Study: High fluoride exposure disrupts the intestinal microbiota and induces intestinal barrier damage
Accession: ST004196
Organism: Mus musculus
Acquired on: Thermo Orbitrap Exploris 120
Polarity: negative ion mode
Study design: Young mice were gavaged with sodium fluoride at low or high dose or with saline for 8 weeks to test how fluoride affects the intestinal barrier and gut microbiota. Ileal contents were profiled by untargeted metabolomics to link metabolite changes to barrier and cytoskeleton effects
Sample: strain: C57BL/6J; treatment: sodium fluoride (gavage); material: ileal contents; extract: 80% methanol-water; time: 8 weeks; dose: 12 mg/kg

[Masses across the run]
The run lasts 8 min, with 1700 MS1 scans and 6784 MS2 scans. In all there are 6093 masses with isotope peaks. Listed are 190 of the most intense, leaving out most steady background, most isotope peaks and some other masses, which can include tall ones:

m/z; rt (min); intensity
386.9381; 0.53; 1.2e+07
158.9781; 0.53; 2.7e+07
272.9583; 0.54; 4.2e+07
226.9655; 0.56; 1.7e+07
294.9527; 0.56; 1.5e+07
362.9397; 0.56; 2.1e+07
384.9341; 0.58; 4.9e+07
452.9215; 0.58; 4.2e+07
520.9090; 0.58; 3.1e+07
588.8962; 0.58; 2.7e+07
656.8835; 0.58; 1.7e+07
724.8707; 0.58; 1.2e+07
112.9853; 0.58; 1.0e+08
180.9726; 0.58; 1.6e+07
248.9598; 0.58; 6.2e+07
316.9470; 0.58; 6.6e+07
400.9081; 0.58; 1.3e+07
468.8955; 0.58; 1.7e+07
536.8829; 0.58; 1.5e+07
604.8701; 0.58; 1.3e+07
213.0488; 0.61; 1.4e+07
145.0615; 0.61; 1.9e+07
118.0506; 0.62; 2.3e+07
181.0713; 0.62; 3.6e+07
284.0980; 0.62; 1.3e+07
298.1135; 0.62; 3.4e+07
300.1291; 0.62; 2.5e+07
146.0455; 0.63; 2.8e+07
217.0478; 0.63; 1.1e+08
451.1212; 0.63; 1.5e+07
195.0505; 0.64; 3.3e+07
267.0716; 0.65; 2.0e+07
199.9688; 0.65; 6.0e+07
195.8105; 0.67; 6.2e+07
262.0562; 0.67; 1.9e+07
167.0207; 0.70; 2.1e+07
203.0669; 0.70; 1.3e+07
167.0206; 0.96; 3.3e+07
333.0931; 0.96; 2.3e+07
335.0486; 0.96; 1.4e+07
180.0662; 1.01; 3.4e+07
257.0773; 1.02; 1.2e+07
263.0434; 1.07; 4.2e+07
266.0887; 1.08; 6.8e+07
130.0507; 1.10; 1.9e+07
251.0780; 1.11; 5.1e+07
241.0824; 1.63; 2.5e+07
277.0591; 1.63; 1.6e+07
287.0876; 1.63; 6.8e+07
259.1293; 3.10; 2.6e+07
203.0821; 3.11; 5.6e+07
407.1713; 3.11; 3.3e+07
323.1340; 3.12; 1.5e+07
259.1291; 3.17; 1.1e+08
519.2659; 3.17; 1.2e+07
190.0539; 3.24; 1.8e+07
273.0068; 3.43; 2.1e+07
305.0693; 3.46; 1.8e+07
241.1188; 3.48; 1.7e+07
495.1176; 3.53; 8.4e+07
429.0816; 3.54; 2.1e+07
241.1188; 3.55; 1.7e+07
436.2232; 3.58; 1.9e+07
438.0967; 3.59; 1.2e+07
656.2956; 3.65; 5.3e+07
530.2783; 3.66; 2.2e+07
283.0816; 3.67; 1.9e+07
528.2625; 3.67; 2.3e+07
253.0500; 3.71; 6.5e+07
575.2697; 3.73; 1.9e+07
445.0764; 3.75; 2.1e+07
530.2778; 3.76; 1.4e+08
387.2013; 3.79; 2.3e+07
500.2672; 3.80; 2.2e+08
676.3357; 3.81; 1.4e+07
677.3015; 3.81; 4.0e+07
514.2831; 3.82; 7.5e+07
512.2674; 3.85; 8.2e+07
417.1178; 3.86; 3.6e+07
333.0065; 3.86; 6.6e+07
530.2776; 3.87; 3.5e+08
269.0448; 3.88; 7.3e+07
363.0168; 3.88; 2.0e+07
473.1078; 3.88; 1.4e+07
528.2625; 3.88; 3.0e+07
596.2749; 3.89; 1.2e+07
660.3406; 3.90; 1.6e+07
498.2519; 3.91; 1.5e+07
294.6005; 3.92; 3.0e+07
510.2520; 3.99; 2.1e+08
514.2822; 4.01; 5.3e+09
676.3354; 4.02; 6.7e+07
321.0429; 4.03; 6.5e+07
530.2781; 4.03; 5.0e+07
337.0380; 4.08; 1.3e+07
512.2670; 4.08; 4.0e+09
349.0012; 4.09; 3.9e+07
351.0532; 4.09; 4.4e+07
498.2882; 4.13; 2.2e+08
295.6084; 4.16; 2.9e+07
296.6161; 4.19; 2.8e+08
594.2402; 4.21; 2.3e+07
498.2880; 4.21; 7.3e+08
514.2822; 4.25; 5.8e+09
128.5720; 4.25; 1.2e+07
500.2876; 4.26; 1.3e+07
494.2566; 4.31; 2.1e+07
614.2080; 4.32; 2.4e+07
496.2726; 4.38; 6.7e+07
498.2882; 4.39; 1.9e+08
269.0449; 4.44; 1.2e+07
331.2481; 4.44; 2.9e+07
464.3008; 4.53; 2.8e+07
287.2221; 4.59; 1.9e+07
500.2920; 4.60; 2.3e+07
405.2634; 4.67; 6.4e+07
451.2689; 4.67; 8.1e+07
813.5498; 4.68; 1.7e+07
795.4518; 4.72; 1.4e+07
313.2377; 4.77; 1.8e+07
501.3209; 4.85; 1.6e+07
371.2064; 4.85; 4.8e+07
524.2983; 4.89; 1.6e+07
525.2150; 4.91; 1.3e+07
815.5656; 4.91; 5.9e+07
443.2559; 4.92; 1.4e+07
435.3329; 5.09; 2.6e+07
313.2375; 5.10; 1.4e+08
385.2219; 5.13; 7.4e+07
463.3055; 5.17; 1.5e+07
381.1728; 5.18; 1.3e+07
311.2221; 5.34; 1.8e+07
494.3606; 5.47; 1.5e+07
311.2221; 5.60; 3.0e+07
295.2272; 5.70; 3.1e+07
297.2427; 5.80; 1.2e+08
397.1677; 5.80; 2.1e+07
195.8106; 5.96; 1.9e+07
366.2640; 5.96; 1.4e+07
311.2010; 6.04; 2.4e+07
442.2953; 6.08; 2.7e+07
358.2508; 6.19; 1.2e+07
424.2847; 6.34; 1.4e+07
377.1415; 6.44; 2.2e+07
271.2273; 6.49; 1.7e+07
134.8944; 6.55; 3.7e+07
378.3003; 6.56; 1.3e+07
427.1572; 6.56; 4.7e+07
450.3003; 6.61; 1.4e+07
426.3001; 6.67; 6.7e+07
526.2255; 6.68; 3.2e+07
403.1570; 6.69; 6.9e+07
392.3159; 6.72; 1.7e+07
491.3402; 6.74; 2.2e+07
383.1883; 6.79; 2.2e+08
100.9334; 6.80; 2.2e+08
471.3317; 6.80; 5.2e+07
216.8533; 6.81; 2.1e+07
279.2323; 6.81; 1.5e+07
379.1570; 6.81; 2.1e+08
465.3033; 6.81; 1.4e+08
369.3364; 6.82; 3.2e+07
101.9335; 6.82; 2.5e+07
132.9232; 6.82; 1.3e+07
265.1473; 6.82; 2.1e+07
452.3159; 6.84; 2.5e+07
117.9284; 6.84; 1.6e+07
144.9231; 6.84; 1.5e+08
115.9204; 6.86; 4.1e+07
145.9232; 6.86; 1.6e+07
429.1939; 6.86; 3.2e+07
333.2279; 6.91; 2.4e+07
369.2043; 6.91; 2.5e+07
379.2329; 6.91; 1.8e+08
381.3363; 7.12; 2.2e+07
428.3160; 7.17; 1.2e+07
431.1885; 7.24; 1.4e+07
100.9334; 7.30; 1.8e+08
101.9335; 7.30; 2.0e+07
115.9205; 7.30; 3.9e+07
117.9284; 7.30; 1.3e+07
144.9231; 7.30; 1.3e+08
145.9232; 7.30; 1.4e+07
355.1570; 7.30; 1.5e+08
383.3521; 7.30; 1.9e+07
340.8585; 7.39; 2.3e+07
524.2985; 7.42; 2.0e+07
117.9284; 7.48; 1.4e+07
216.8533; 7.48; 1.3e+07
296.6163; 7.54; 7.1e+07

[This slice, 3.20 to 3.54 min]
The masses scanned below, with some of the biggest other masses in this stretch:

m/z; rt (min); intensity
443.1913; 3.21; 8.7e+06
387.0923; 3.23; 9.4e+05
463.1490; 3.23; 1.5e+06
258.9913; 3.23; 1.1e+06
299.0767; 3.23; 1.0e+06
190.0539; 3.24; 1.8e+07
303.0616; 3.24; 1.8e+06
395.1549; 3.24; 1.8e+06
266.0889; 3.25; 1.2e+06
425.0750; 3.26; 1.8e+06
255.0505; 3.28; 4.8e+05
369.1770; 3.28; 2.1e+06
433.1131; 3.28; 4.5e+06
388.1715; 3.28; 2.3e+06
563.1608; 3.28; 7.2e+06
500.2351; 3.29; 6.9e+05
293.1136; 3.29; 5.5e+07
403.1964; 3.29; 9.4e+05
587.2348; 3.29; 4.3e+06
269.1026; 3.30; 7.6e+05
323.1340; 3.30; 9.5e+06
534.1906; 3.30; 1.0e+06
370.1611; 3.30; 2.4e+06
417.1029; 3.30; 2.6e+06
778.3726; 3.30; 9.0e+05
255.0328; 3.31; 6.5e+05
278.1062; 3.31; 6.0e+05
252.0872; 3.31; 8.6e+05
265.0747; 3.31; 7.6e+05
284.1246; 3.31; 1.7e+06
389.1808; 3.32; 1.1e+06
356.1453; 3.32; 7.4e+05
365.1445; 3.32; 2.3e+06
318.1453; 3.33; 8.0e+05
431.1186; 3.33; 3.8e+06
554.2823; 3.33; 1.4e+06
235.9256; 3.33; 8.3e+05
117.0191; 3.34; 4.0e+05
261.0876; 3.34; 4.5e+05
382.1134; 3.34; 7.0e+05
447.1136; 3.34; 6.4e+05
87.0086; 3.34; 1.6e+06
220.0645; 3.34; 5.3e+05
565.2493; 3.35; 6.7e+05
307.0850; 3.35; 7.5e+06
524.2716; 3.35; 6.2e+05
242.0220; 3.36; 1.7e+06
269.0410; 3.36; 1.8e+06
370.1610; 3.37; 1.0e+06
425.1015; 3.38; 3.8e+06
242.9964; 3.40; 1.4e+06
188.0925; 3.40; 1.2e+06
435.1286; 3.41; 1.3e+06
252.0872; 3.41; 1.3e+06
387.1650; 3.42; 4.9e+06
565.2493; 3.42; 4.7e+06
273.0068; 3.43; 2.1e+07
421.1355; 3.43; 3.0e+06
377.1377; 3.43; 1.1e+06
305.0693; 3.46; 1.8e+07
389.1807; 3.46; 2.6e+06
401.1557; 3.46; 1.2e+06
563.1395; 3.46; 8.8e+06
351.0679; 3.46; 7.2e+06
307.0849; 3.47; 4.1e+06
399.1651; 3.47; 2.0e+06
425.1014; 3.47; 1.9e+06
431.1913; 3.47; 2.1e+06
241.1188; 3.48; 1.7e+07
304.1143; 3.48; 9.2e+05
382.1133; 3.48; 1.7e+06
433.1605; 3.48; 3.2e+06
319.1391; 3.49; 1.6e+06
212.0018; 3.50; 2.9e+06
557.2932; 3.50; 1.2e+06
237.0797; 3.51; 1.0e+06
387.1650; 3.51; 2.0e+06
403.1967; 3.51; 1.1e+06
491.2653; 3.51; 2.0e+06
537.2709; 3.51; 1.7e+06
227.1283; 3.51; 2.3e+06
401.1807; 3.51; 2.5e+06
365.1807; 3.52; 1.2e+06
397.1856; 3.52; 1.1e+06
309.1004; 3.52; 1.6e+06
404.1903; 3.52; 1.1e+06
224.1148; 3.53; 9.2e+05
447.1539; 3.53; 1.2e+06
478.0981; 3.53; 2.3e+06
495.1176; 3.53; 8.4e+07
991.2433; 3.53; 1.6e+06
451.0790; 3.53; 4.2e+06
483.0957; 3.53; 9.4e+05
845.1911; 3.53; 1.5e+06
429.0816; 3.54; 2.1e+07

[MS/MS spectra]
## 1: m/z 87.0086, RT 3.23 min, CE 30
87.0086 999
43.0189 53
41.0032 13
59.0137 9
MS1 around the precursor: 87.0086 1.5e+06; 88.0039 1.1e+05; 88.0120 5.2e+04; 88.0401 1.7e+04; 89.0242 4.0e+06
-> Composition C3H3O3-; not identified further. May be an in-source fragment. Confidence 1.00.
Peak formulas, by exact mass: 87.0086 precursor; 59.0137 C2H3O2- loss of CO; 43.0189 C2H3O- loss of CO2; 41.0032 C2HO- loss of CH2O2

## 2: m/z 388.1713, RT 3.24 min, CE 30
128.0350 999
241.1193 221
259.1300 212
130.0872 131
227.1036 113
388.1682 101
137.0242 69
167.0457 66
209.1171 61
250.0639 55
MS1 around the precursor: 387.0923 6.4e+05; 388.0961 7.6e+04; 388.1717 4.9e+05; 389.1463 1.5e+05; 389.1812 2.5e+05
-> Composition C16H26N3O8-; not identified further. Confidence 0.99. Likely class: Carboxylic acids and derivatives.
Peak formulas, by exact mass: 388.1682 precursor; 259.1300 C11H19N2O5- loss of C5H7NO3; 241.1193 C11H17N2O4- loss of C5H9NO4; 227.1036 C10H15N2O4- loss of C6H11NO4; 209.1171 C12H17O3- loss of C4H9N3O5; 167.0457 C7H7N2O3-; 137.0242 C7H5O3-; 130.0872 C6H12NO2-; 128.0350 C5H6NO3-

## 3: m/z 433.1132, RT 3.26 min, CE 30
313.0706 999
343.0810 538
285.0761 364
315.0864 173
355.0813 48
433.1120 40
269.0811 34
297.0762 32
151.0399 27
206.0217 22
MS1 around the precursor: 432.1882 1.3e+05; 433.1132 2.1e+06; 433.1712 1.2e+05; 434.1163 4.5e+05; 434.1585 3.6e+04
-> C21H21O10-; most likely C21H22O10 as [M-H]-. No structure assigned. Confidence 0.99.
Peak formulas, by exact mass: 433.1120 precursor; 355.0813 C19H15O7- loss of C2H6O3; 343.0810 C18H15O7- loss of C3H6O3; 315.0864 C17H15O6- loss of C4H6O4; 313.0706 C17H13O6- loss of C4H8O4; 285.0761 C16H13O5- loss of C5H8O5

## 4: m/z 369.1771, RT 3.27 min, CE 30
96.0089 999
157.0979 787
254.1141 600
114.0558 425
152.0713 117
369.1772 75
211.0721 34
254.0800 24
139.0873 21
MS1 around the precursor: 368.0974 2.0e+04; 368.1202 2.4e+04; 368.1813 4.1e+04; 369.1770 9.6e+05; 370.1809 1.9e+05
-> Composition C16H25N4O6-; not identified further. Confidence 1.00.
Peak formulas, by exact mass: 369.1772 precursor; 254.1141 C11H16N3O4- loss of C5H9NO2; 157.0979 C7H13N2O2-; 152.0713 C8H10NO2-; 114.0558 C5H8NO2-; 96.0089 C4H2NO2-

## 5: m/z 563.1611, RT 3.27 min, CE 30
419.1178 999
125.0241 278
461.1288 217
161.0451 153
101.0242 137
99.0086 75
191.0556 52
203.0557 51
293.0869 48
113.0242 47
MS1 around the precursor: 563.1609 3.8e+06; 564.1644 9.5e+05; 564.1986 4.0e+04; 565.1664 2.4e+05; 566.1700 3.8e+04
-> C23H31O16-; most likely C23H32O16 as [M-H]-. No structure assigned. Confidence 0.97.
Peak formulas, by exact mass: 461.1288 C19H25O13- loss of C4H6O3; 419.1178 C17H23O12- loss of C6H8O4; 293.0869 C11H17O9-; 203.0557 C8H11O6-; 191.0556 C7H11O6-; 161.0451 C6H9O5-; 125.0241 C6H5O3-; 113.0242 C5H5O3-; 101.0242 C4H5O3-; 99.0086 C4H3O3-
Possible structures for C23H32O16 [M-H]- (probability): Cc1occc(=O)c1OC1OC(COC(=O)CC(C)(O)CC(=O)O)C(O)C(O)C1OC1OCC(O)(CO)C1O: 0.44; something else: 0.56

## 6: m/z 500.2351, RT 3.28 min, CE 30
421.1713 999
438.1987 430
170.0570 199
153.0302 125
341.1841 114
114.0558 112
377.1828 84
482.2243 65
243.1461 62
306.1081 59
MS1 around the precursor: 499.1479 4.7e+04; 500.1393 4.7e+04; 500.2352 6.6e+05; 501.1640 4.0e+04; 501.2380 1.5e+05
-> C21H34N5O9-; most likely C21H35N5O9 as [M-H]-. No structure assigned. Confidence 0.98.
Peak formulas, by exact mass: 482.2243 C21H32N5O8- loss of H2O; 438.1987 C19H28N5O7- loss of C2H6O2; 421.1713 C19H25N4O7-; 377.1828 C18H25N4O5- loss of C3H9NO4; 306.1081 C14H16N3O5- loss of C7H18N2O4; 243.1461 C10H19N4O3-; 170.0570 C6H8N3O3-; 153.0302 C6H5N2O3-; 114.0558 C5H8NO2-

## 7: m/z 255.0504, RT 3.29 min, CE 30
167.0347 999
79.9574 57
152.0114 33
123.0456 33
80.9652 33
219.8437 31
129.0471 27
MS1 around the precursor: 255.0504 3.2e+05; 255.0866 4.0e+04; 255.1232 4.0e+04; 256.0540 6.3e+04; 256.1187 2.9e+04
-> C11H11O7-; most likely C11H12O7 as [M-H]-. No structure assigned. Confidence 0.96. Likely class: Benzene and substituted derivatives.
Peak formulas, by exact mass: 167.0347 C8H7O4- loss of C3H4O3

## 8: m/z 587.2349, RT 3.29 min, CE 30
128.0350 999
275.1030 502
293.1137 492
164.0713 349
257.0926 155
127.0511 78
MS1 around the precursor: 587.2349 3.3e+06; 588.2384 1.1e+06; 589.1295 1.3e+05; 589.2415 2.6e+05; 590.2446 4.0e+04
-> Composition C28H35N4O10-; not identified further. Confidence 0.99. Likely class: Carboxylic acids and derivatives.
Peak formulas, by exact mass: 293.1137 C14H17N2O5-; 275.1030 C14H15N2O4-; 257.0926 C14H13N2O3-; 164.0713 C9H10NO2-; 128.0350 C5H6NO3-; 127.0511 C5H7N2O2-

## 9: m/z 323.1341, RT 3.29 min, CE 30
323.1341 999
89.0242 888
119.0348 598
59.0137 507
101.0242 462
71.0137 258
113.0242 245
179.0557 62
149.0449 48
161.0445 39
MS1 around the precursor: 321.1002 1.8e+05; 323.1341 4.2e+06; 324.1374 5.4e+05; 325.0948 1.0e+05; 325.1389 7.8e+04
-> Composition C13H23O9-; not identified further. Confidence 1.00.
Peak formulas, by exact mass: 323.1341 precursor; 179.0557 C6H11O6- loss of C7H12O3; 161.0445 C6H9O5- loss of C7H14O4; 149.0449 C5H9O5- loss of C8H14O4; 119.0348 C4H7O4-; 113.0242 C5H5O3-; 101.0242 C4H5O3-; 89.0242 C3H5O3-; 71.0137 C3H3O2-; 59.0137 C2H3O2-

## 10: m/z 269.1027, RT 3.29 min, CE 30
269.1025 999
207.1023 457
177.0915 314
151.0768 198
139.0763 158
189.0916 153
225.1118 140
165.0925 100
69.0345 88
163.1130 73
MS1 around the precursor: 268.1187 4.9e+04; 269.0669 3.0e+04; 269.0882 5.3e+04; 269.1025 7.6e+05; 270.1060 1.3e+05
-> C13H17O6-; most likely C13H18O6 as [M-H]-. No structure assigned. Confidence 0.94.
Peak formulas, by exact mass: 269.1025 precursor; 225.1118 C12H17O4- loss of CO2; 207.1023 C12H15O3- loss of CH2O3; 189.0916 C12H13O2- loss of CH4O4; 177.0915 C11H13O2- loss of C2H4O4; 165.0925 C10H13O2- loss of C3H4O4; 163.1130 C11H15O- loss of C2H2O5; 151.0768 C9H11O2- loss of C4H6O4; 139.0763 C8H11O2- loss of C5H6O4; 69.0345 C4H5O-

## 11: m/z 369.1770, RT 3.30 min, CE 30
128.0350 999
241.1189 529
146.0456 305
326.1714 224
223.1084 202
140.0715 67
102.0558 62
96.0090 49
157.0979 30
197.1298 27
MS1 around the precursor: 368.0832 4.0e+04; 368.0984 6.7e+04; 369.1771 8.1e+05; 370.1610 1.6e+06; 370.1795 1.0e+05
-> Ion formula probably C16H25N4O6-. Confidence 0.51.
Peak formulas, by exact mass: 326.1714 C15H24N3O5- loss of HNCO; 241.1189 C11H17N2O4- loss of C5H8N2O2; 223.1084 C11H15N2O3- loss of C5H10N2O3; 146.0456 C5H8NO4-; 140.0715 C7H10NO2-; 128.0350 C5H6NO3-; 102.0558 C4H8NO2-; 96.0090 C4H2NO2-

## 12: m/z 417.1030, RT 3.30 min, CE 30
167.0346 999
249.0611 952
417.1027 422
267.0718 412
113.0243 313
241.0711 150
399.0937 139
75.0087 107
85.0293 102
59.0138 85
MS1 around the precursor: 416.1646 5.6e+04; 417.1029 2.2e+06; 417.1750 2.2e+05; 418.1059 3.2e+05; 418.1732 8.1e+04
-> Level 3: related to the [M-H]- ion of 6-(3-benzoyloxy-2-hydroxypropoxy)-3,4,5-trihydroxyoxane-2-carboxylic acid, O=C(OCC(O)COC1OC(C(=O)O)C(O)C(O)C1O)c1ccccc1, with +CH2O2 (+46.0055 Da). Likely C17H22O12, observed as [M-H]-. Treat the relationship as a lead only.
Peak formulas, by exact mass: 417.1027 precursor; 249.0611 C9H13O8- loss of C8H8O4; 167.0346 C8H7O4-; 113.0243 C5H5O3-; 85.0293 C4H5O2-; 75.0087 C2H3O3-; 59.0138 C2H3O2-

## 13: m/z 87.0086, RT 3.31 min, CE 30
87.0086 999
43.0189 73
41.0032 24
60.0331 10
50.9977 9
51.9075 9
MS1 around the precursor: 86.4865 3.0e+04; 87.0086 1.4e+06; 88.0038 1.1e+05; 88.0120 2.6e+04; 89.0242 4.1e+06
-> Composition C3H3O3-; not identified further. Confidence 1.00.
Peak formulas, by exact mass: 87.0086 precursor; 43.0189 C2H3O- loss of CO2; 41.0032 C2HO- loss of CH2O2

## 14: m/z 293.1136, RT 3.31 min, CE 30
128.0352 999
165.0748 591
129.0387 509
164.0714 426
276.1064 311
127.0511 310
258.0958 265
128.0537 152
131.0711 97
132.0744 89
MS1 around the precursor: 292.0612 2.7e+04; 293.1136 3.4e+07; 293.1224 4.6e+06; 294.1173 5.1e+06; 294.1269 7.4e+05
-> [M-H]- of C14H18N2O5: Glutamylphenylalanine, NC(CCC(=O)NC(Cc1ccccc1)C(=O)O)C(=O)O, or an isomer much like it. Some main peaks are unassigned, so the spectrum may be mixed.

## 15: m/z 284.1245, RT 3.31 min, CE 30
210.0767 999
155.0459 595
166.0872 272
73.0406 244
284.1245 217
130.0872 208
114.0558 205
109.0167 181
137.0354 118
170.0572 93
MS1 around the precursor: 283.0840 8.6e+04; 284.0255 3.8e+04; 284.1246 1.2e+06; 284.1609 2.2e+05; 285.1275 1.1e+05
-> Ion formula probably C12H18N3O5-. Confidence 0.51.
Peak formulas, by exact mass: 284.1245 precursor; 210.0767 C10H12NO4- loss of C2H6N2O; 170.0572 C6H8N3O3- loss of C6H10O2; 166.0872 C9H12NO2- loss of C3H6N2O3; 155.0459 C6H7N2O3- loss of C6H11NO2; 137.0354 C6H5N2O2- loss of C6H13NO3; 130.0872 C6H12NO2- loss of C6H6N2O3; 114.0558 C5H8NO2- loss of C7H10N2O3; 109.0167 C5H3NO2-•; 73.0406 C2H5N2O-

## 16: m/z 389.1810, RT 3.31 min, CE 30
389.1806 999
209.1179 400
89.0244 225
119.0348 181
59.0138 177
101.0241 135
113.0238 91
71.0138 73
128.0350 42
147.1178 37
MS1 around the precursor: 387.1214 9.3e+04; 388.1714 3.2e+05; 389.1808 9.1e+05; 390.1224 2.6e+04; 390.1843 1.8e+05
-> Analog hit: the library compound | CC(C)=CCc1cc(OC2OC(CO)C(O)C(O)C2O)cc(CC=C(C)C)c1C(O)C(=O)O | [M-H]- | delta -76.0313 | -C6H4. Ion C18H29O9-, neutral C18H30O9. The link is tentative.
Peak formulas, by exact mass: 389.1806 precursor; 209.1179 C12H17O3- loss of C6H12O6; 119.0348 C4H7O4-; 113.0238 C5H5O3-; 101.0241 C4H5O3-; 89.0244 C3H5O3-; 71.0138 C3H3O2-; 59.0138 C2H3O2-

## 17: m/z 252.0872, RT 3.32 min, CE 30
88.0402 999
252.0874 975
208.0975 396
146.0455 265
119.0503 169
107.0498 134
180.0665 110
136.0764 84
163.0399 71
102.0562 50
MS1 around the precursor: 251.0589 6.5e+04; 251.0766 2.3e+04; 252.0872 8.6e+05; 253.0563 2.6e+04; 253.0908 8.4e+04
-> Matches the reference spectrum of N-Lactoyl-tyrosine (N-Lac-Tyr). Formula C12H15NO5, ion [M-H]-, structure CC(O)C(O)=NC(Cc1ccc(O)cc1)C(=O)O. Belongs to Carboxylic acids and derivatives.
Peak formulas, by exact mass: 252.0874 precursor; 208.0975 C11H14NO3- loss of CO2; 180.0665 C9H10NO3- loss of C3H4O2; 163.0399 C9H7O3- from *C(Cc1ccc(O)cc1)C(=O)O; 146.0455 C5H8NO4- from *C(N=C(O)C(C)O)C(=O)O; 136.0764 C8H10NO- loss of C4H4O4; 119.0503 C8H7O- loss of C4H7NO4; 107.0498 C7H7O- from *Cc1ccc(O)cc1; 102.0562 C4H8NO2- loss of C8H6O3; 88.0402 C3H6NO2- loss of C9H8O3

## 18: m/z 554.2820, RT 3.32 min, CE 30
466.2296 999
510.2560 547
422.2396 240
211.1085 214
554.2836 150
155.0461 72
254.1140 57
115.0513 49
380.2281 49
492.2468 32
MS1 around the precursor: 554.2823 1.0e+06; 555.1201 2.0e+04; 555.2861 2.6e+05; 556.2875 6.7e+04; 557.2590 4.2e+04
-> C25H40N5O9-; most likely C25H41N5O9 as [M-H]-. No structure assigned. Confidence 0.98. Likely class: Polypeptides.
Peak formulas, by exact mass: 554.2836 precursor; 510.2560 C23H36N5O8- loss of C2H4O; 466.2296 C21H32N5O7- loss of C4H8O2; 422.2396 C20H32N5O5- loss of C5H8O4; 380.2281 C17H34NO8- loss of C8H6N4O; 254.1140 C11H16N3O4-; 211.1085 C10H15N2O3-; 155.0461 C6H7N2O3-; 115.0513 C4H7N2O2-
Possible structures for C25H41N5O9 [M-H]- (probability): CC(=O)NC(C(=O)NC(C(=O)NC(C(=O)N1CCCC1C(=O)N1CCCC1C(=O)O)C(C)C)C(C)O)C(C)O (in silico): 0.20; something else: 0.80

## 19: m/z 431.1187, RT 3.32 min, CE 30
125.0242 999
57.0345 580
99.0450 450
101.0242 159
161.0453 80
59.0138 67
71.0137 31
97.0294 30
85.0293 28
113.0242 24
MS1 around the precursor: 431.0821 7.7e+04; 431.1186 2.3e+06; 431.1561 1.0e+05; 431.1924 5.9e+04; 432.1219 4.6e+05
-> Neutral formula C18H24O12 ([M-H]-); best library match Licoagroside B, SMILES Cc1occc(=O)c1OC1OC(COC(=O)CC(C)(O)CC(=O)O)C(O)C(O)C1O. Regioisomers cannot be ruled out by MS2. Compound class: Lipids and lipid-like molecules > Saccharolipids.
Peak formulas, by exact mass: 161.0453 C6H9O5-; 125.0242 C6H5O3-; 113.0242 C5H5O3-; 101.0242 C4H5O3-; 99.0450 C5H7O2-; 97.0294 C5H5O2-; 71.0137 C3H3O2-; 59.0138 C2H3O2-; 57.0345 C3H5O-

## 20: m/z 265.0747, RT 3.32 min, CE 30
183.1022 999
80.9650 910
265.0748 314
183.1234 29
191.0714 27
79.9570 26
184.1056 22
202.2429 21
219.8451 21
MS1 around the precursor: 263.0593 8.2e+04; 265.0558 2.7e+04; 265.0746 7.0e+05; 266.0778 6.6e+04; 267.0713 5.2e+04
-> Composition C10H17O6S-; not identified further. Confidence 0.99.
Peak formulas, by exact mass: 265.0748 precursor; 183.1022 C10H15O3- loss of H2O3S; 80.9650 HO3S- loss of C10H16O3

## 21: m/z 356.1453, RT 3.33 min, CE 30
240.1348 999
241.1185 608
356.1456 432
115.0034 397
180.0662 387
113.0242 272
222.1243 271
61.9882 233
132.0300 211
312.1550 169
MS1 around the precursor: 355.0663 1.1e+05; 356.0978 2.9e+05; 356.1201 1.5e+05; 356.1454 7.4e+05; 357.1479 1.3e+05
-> Composition C15H22N3O7-; not identified further. Confidence 0.99.
Peak formulas, by exact mass: 356.1456 precursor; 312.1550 C14H22N3O5- loss of CO2; 241.1185 C11H17N2O4- loss of C4H5NO3; 240.1348 C11H18N3O3- loss of C4H4O4; 222.1243 C11H16N3O2- loss of C4H6O5; 180.0662 C9H10NO3- loss of C6H12N2O4; 132.0300 C4H6NO4-; 115.0034 C4H3O4-; 113.0242 C5H5O3-

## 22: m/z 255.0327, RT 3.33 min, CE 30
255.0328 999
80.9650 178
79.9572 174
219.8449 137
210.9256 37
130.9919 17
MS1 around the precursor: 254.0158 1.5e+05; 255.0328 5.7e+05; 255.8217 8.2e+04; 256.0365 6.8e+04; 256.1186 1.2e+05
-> C11H11O5S-; most likely C11H12O5S as [M-H]-. No structure assigned. Confidence 0.73.
Peak formulas, by exact mass: 255.0328 precursor; 80.9650 HO3S- loss of C11H10O2
Possible structures for C11H12O5S [M-H]- (probability): 1,4-dihydroxy-2-methyl-3H-naphthalene-2-sulfonic acid, CC1(S(=O)(=O)O)CC(O)=c2ccccc2=C1O: 0.05; 2-methoxycarbonyl-3-phenylprop-2-ene-1-sulfonic acid, COC(=O)C(=Cc1ccccc1)CS(=O)(=O)O: 0.04; O=S(=O)(O)C1=COC=C(CC2=CC=CCC2)O1: 0.03; something else: 0.88

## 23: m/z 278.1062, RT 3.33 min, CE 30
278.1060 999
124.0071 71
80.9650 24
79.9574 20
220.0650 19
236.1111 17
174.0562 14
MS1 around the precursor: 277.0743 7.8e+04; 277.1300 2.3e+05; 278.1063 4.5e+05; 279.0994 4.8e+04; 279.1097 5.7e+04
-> C11H20NO5S-; most likely C11H21NO5S as [M-H]-. No structure assigned. Confidence 0.95. Likely class: Fatty Acyls.
Peak formulas, by exact mass: 278.1060 precursor; 220.0650 C8H14NO4S- loss of C3H6O; 174.0562 C10H8NO2-; 124.0071 C2H6NO3S- loss of C9H14O2; 80.9650 HO3S- loss of C11H19NO2

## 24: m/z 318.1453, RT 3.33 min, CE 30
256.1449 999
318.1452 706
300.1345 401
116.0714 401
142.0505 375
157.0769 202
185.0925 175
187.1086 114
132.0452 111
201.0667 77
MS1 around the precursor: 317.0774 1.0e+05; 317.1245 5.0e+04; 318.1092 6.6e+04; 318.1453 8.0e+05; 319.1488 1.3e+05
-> C16H20N3O4-; most likely C16H21N3O4 as [M-H]-. No structure assigned. Confidence 0.96. Likely class: Carboxylic acids and derivatives.
Peak formulas, by exact mass: 318.1452 precursor; 300.1345 C16H18N3O3- loss of H2O; 256.1449 C15H18N3O- loss of CH2O3; 201.0667 C11H9N2O2- loss of C5H11NO2; 187.1086 C8H15N2O3- loss of C8H5NO; 185.0925 C8H13N2O3- loss of C8H7NO; 157.0769 C10H9N2- loss of C6H11NO4; 142.0505 C6H8NO3- loss of C10H12N2O; 132.0452 C8H6NO- loss of C8H14N2O3; 116.0714 C5H10NO2-
Possible structures for C16H21N3O4 [M-H]- (probability): CC(C)C(NC(=O)C(N)CC1C(=O)Nc2ccccc21)C(=O)O: 0.10; something else: 0.90

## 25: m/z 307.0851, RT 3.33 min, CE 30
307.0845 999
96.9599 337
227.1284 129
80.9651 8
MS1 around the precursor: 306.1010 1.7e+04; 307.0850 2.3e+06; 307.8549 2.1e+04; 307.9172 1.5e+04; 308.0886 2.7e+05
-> C12H19O7S-; most likely C12H20O7S as [M-H]-. No structure assigned. Confidence 1.00.
Peak formulas, by exact mass: 307.0845 precursor; 227.1284 C12H19O4- loss of SO3; 96.9599 HO4S-

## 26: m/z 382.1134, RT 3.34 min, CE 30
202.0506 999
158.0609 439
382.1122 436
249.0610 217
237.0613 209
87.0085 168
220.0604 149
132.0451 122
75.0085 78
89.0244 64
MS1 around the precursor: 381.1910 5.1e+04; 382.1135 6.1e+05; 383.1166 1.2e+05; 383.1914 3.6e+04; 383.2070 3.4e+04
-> C17H20NO9-; most likely C17H21NO9 as [M-H]-. No structure assigned. Confidence 0.97.
Peak formulas, by exact mass: 382.1122 precursor; 249.0610 C9H13O8- loss of C8H7NO; 237.0613 C8H13O8- loss of C9H7NO; 220.0604 C11H10NO4- loss of C6H10O5; 202.0506 C11H8NO3- loss of C6H12O6; 158.0609 C10H8NO-; 132.0451 C8H6NO-; 89.0244 C3H5O3-; 87.0085 C3H3O3-; 75.0085 C2H3O3-
Possible structures for C17H21NO9 [M-H]- (probability): O=C(O)C(Cc1c[nH]c2ccc(O)cc12)OC1OC(CO)C(O)C(O)C1O (in silico): 0.09; O=C(O)C(CC1C(=O)Nc2ccccc21)OC1OC(CO)C(O)C(O)C1O (in silico): 0.03; something else: 0.88

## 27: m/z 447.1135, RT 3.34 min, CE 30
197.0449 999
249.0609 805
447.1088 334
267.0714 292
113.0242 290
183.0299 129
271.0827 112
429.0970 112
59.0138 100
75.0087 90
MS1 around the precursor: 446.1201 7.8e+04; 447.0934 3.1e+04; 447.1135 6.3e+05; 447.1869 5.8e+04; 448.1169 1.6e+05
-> Composition C18H23O13-; not identified further. Confidence 1.00.
Peak formulas, by exact mass: 447.1088 precursor; 271.0827 C12H15O7- loss of C6H8O6; 267.0714 C9H15O9- loss of C9H8O4; 249.0609 C9H13O8- loss of C9H10O5; 197.0449 C9H9O5-; 183.0299 C8H7O5-; 113.0242 C5H5O3-; 75.0087 C2H3O3-; 59.0138 C2H3O2-

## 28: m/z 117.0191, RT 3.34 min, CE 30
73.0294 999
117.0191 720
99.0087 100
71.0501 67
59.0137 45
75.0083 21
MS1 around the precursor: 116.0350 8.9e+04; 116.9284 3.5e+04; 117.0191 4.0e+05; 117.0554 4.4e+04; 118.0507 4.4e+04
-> Composition C4H5O4-; not identified further. Confidence 1.00.
Peak formulas, by exact mass: 117.0191 precursor; 99.0087 C4H3O3- loss of H2O; 73.0294 C3H5O2- loss of CO2; 59.0137 C2H3O2- loss of C2H2O2

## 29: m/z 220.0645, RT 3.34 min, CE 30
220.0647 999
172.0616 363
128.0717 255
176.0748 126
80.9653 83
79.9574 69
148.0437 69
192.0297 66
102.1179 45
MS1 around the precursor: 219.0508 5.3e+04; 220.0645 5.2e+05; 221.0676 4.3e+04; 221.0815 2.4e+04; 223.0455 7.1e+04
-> Composition C8H14NO4S-; not identified further. Confidence 1.00. Likely class: Carboxylic acids and derivatives.
Peak formulas, by exact mass: 220.0647 precursor; 176.0748 C7H14NO2S- loss of CO2; 172.0616 C7H10NO4- loss of CH4S; 148.0437 C5H10NO2S- loss of C3H4O2; 128.0717 C6H10NO2- loss of C2H4O2S; 80.9653 HO3S- loss of C8H13NO

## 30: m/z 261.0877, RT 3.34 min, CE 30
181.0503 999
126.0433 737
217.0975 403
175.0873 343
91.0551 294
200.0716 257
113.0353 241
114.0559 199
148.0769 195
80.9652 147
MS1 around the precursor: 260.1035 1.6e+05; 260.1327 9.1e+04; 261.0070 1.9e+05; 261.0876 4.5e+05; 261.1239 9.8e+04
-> C13H13N2O4-; most likely C13H14N2O4 as [M-H]-. No structure assigned. Confidence 0.74. Likely class: Carboxylic acids and derivatives.
Peak formulas, by exact mass: 217.0975 C12H13N2O2- loss of CO2; 200.0716 C12H10NO2- loss of CH3NO2; 181.0503 C9H9O4- loss of C4H4N2; 175.0873 C10H11N2O- loss of C3H2O3; 148.0769 C9H10NO- loss of C4H3NO3; 126.0433 C5H6N2O2-•; 114.0559 C5H8NO2- loss of C8H5NO2; 113.0353 C4H5N2O2- loss of C9H8O2; 91.0551 C7H7- loss of C6H6N2O4
Possible structures for C13H14N2O4 [M-H]- (probability): O=C(O)CC1NC(=O)C(Cc2ccccc2)NC1=O: 0.21; 2-(3-amino-2,5-dioxopyrrolidin-1-yl)-3-phenylpropanoic acid, NC1CC(=O)N(C(Cc2ccccc2)C(=O)O)C1=O: 0.04; something else: 0.75

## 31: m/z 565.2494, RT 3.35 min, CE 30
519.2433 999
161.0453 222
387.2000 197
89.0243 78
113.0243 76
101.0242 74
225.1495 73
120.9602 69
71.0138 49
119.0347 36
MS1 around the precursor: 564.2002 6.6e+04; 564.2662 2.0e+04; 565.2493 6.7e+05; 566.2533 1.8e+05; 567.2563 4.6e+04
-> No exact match. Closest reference: 2-Cyclohexen-1-one, 3,5,5-trimethyl-4-[3-[(6-O-beta-D-xylopyranosyl-beta-D-glucopyranosyl)oxy]butyl]-, CC1=C(CCC(C)OC2OC(COC3OCC(O)C(O)C3O)C(O)C(O)C2O)C(C)(C)CC(=O)C1 ([M+HCOO]- 549.2553), shifted by +15.9949 (+O). Likely C24H40O12, observed as [M+HCOO]-. Likely change: an extra oxygen (hydroxylated or oxidized form). Treat the relationship as a lead only.
Peak formulas, by exact mass: 519.2433 C24H39O12- loss of CH2O2; 225.1495 C13H21O3-; 161.0453 C6H9O5-; 119.0347 C4H7O4-; 113.0243 C5H5O3-; 101.0242 C4H5O3-; 89.0243 C3H5O3-

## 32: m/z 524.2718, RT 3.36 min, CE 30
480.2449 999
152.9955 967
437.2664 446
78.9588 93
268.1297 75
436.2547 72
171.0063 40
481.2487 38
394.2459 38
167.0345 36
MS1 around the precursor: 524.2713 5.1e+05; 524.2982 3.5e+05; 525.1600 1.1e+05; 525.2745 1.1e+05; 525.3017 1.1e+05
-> C24H38N5O8-; most likely C24H39N5O8 as [M-H]-. No structure assigned.

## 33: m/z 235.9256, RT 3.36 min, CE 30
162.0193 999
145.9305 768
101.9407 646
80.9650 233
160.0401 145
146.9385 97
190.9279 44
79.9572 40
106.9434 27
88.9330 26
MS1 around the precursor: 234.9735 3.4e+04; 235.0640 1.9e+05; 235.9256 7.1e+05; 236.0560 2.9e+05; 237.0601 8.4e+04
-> Reads as inorganic or metal-containing ion. Confidence 0.80.

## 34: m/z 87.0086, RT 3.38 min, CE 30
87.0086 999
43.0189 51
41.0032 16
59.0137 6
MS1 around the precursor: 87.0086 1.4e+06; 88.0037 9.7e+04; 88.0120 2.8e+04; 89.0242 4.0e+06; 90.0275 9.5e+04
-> Composition C3H3O3-; not identified further. Confidence 1.00.
Peak formulas, by exact mass: 87.0086 precursor; 59.0137 C2H3O2- loss of CO; 43.0189 C2H3O- loss of CO2; 41.0032 C2HO- loss of CH2O2

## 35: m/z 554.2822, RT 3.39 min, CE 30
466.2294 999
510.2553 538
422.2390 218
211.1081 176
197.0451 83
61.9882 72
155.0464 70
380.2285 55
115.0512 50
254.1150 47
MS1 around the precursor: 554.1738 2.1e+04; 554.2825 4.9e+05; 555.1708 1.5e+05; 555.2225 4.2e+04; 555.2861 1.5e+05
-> C25H40N5O9-; most likely C25H41N5O9 as [M-H]-. No structure assigned. Confidence 0.97. Likely class: Polypeptides.
Peak formulas, by exact mass: 510.2553 C23H36N5O8- loss of C2H4O; 466.2294 C21H32N5O7- loss of C4H8O2; 211.1081 C10H15N2O3-; 197.0451 C9H9O5-; 155.0464 C6H7N2O3-; 115.0512 C4H7N2O2-
Possible structures for C25H41N5O9 [M-H]- (probability): CC(=O)NC(C(=O)NC(C(=O)NC(C(=O)N1CCCC1C(=O)N1CCCC1C(=O)O)C(C)C)C(C)O)C(C)O (in silico): 0.20; something else: 0.80

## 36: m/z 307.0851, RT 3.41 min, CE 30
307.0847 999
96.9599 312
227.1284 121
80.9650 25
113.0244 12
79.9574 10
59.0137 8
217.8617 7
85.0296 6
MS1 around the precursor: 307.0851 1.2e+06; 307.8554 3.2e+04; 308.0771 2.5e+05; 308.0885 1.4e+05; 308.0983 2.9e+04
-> C12H19O7S-; most likely C12H20O7S as [M-H]-. No structure assigned. Confidence 0.99.
Peak formulas, by exact mass: 307.0847 precursor; 227.1284 C12H19O4- loss of SO3; 96.9599 HO4S-; 80.9650 HO3S-

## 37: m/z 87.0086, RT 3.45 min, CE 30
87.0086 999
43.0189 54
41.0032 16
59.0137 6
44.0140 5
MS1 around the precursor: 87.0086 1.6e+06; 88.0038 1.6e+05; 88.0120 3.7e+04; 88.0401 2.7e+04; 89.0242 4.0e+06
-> Composition C3H3O3-; not identified further. Confidence 1.00.
Peak formulas, by exact mass: 87.0086 precursor; 59.0137 C2H3O2- loss of CO; 43.0189 C2H3O- loss of CO2; 41.0032 C2HO- loss of CH2O2

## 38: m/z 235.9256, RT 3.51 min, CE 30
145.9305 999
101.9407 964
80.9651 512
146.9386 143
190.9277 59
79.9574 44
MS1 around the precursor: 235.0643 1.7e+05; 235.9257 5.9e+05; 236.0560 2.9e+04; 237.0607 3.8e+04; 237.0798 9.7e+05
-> Reads as inorganic or metal-containing ion. Confidence 0.80.

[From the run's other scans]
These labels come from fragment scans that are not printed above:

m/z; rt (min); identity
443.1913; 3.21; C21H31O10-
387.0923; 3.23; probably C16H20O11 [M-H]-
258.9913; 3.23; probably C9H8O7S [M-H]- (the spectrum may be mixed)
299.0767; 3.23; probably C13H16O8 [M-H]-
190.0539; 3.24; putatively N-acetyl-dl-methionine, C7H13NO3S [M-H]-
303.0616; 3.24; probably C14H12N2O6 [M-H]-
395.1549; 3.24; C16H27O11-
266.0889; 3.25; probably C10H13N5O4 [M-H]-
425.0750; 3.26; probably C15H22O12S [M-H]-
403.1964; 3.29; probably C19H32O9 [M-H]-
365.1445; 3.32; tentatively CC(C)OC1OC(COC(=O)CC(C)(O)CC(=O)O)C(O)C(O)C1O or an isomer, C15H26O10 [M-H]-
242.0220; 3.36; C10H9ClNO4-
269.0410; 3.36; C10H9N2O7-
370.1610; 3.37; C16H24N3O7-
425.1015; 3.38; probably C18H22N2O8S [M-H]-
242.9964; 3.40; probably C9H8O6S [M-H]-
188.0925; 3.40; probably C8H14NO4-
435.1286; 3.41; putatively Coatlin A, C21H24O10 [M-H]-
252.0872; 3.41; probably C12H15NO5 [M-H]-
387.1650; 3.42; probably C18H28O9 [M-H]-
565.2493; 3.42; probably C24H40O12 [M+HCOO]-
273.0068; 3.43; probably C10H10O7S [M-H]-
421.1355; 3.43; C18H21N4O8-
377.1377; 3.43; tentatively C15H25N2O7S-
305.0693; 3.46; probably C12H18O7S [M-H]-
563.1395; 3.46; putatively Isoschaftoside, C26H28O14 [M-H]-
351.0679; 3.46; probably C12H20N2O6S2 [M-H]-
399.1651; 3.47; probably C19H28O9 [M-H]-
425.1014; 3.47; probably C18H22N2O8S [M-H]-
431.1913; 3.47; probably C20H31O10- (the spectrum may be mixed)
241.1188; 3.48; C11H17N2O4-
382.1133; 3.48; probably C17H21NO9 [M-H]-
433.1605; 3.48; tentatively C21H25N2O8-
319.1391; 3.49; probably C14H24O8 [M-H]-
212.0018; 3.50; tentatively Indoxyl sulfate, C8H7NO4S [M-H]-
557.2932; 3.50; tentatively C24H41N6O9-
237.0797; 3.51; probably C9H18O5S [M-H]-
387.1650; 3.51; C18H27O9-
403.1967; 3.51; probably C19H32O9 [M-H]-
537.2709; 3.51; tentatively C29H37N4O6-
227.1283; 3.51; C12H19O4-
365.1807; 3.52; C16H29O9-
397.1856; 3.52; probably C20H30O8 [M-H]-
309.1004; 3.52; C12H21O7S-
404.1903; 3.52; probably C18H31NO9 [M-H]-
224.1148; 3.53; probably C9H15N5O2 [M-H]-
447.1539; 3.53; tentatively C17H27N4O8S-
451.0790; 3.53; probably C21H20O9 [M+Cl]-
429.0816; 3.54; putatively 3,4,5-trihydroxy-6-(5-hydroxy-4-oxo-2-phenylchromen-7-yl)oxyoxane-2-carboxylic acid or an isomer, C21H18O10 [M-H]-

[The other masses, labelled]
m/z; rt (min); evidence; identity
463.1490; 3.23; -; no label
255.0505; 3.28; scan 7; probably C11H12O7 [M-H]-
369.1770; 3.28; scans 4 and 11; C16H25N4O6-
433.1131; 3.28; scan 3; probably C21H22O10 [M-H]-
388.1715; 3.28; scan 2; C16H26N3O8-
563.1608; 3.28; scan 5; probably C23H32O16 [M-H]-
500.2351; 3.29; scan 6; probably C21H35N5O9 [M-H]-
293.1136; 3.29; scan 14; likely Glutamylphenylalanine or an isomer, C14H18N2O5 [M-H]- (the spectrum may be mixed)
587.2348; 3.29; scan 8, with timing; probably [2M-H]- of the molecule that gives 293.1136 (likely Glutamylphenylalanine or an isomer)
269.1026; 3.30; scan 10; probably C13H18O6 [M-H]-
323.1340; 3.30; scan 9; C13H23O9-
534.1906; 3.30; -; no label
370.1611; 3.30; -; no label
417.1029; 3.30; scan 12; probably C17H22O12 [M-H]-
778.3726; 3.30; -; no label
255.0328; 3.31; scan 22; probably C11H12O5S [M-H]-
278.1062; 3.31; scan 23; probably C11H21NO5S [M-H]-
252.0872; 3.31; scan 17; putatively N-Lactoyl-tyrosine (N-Lac-Tyr), C12H15NO5 [M-H]-
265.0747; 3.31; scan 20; C10H17O6S-
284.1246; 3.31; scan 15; tentatively C12H18N3O5-
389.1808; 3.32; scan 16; probably C18H30O9 [M-H]-
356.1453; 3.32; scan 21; C15H22N3O7-
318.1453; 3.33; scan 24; probably C16H21N3O4 [M-H]-
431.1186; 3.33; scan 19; putatively Licoagroside B or an isomer, C18H24O12 [M-H]-
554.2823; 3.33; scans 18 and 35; probably C25H41N5O9 [M-H]-
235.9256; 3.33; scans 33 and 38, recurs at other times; probably an inorganic or metal-containing ion (perhaps background, or a peak's tail)
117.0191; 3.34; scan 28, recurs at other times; C4H5O4- (perhaps background, or a peak's tail)
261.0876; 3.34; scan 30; probably C13H14N2O4 [M-H]-
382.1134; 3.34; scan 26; probably C17H21NO9 [M-H]-
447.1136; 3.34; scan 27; C18H23O13-
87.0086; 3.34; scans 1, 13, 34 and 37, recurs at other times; C3H3O3- (perhaps background, or a peak's tail)
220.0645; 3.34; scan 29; C8H14NO4S-
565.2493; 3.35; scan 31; probably C24H40O12 [M+HCOO]-
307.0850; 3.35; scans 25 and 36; probably C12H20O7S [M-H]-
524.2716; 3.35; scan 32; probably C24H39N5O8 [M-H]-
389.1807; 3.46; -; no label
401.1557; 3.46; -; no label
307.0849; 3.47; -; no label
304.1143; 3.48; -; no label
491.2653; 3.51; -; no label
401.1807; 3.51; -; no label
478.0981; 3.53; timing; probably [M+NO3]- of the molecule that gives 451.0790 (C21H20O9)
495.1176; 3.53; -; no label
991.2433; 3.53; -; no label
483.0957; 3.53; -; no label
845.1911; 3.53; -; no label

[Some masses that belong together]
- At 3.29 min, 2 masses probably come from one molecule, likely Glutamylphenylalanine or an isomer (C14H18N2O5): 293.1136 [M-H]- and 587.2348 [2M-H]-.
- At 3.53 min, 2 masses probably come from one molecule, C21H20O9: 451.0790 [M+Cl]- and 478.0981 [M+NO3]-.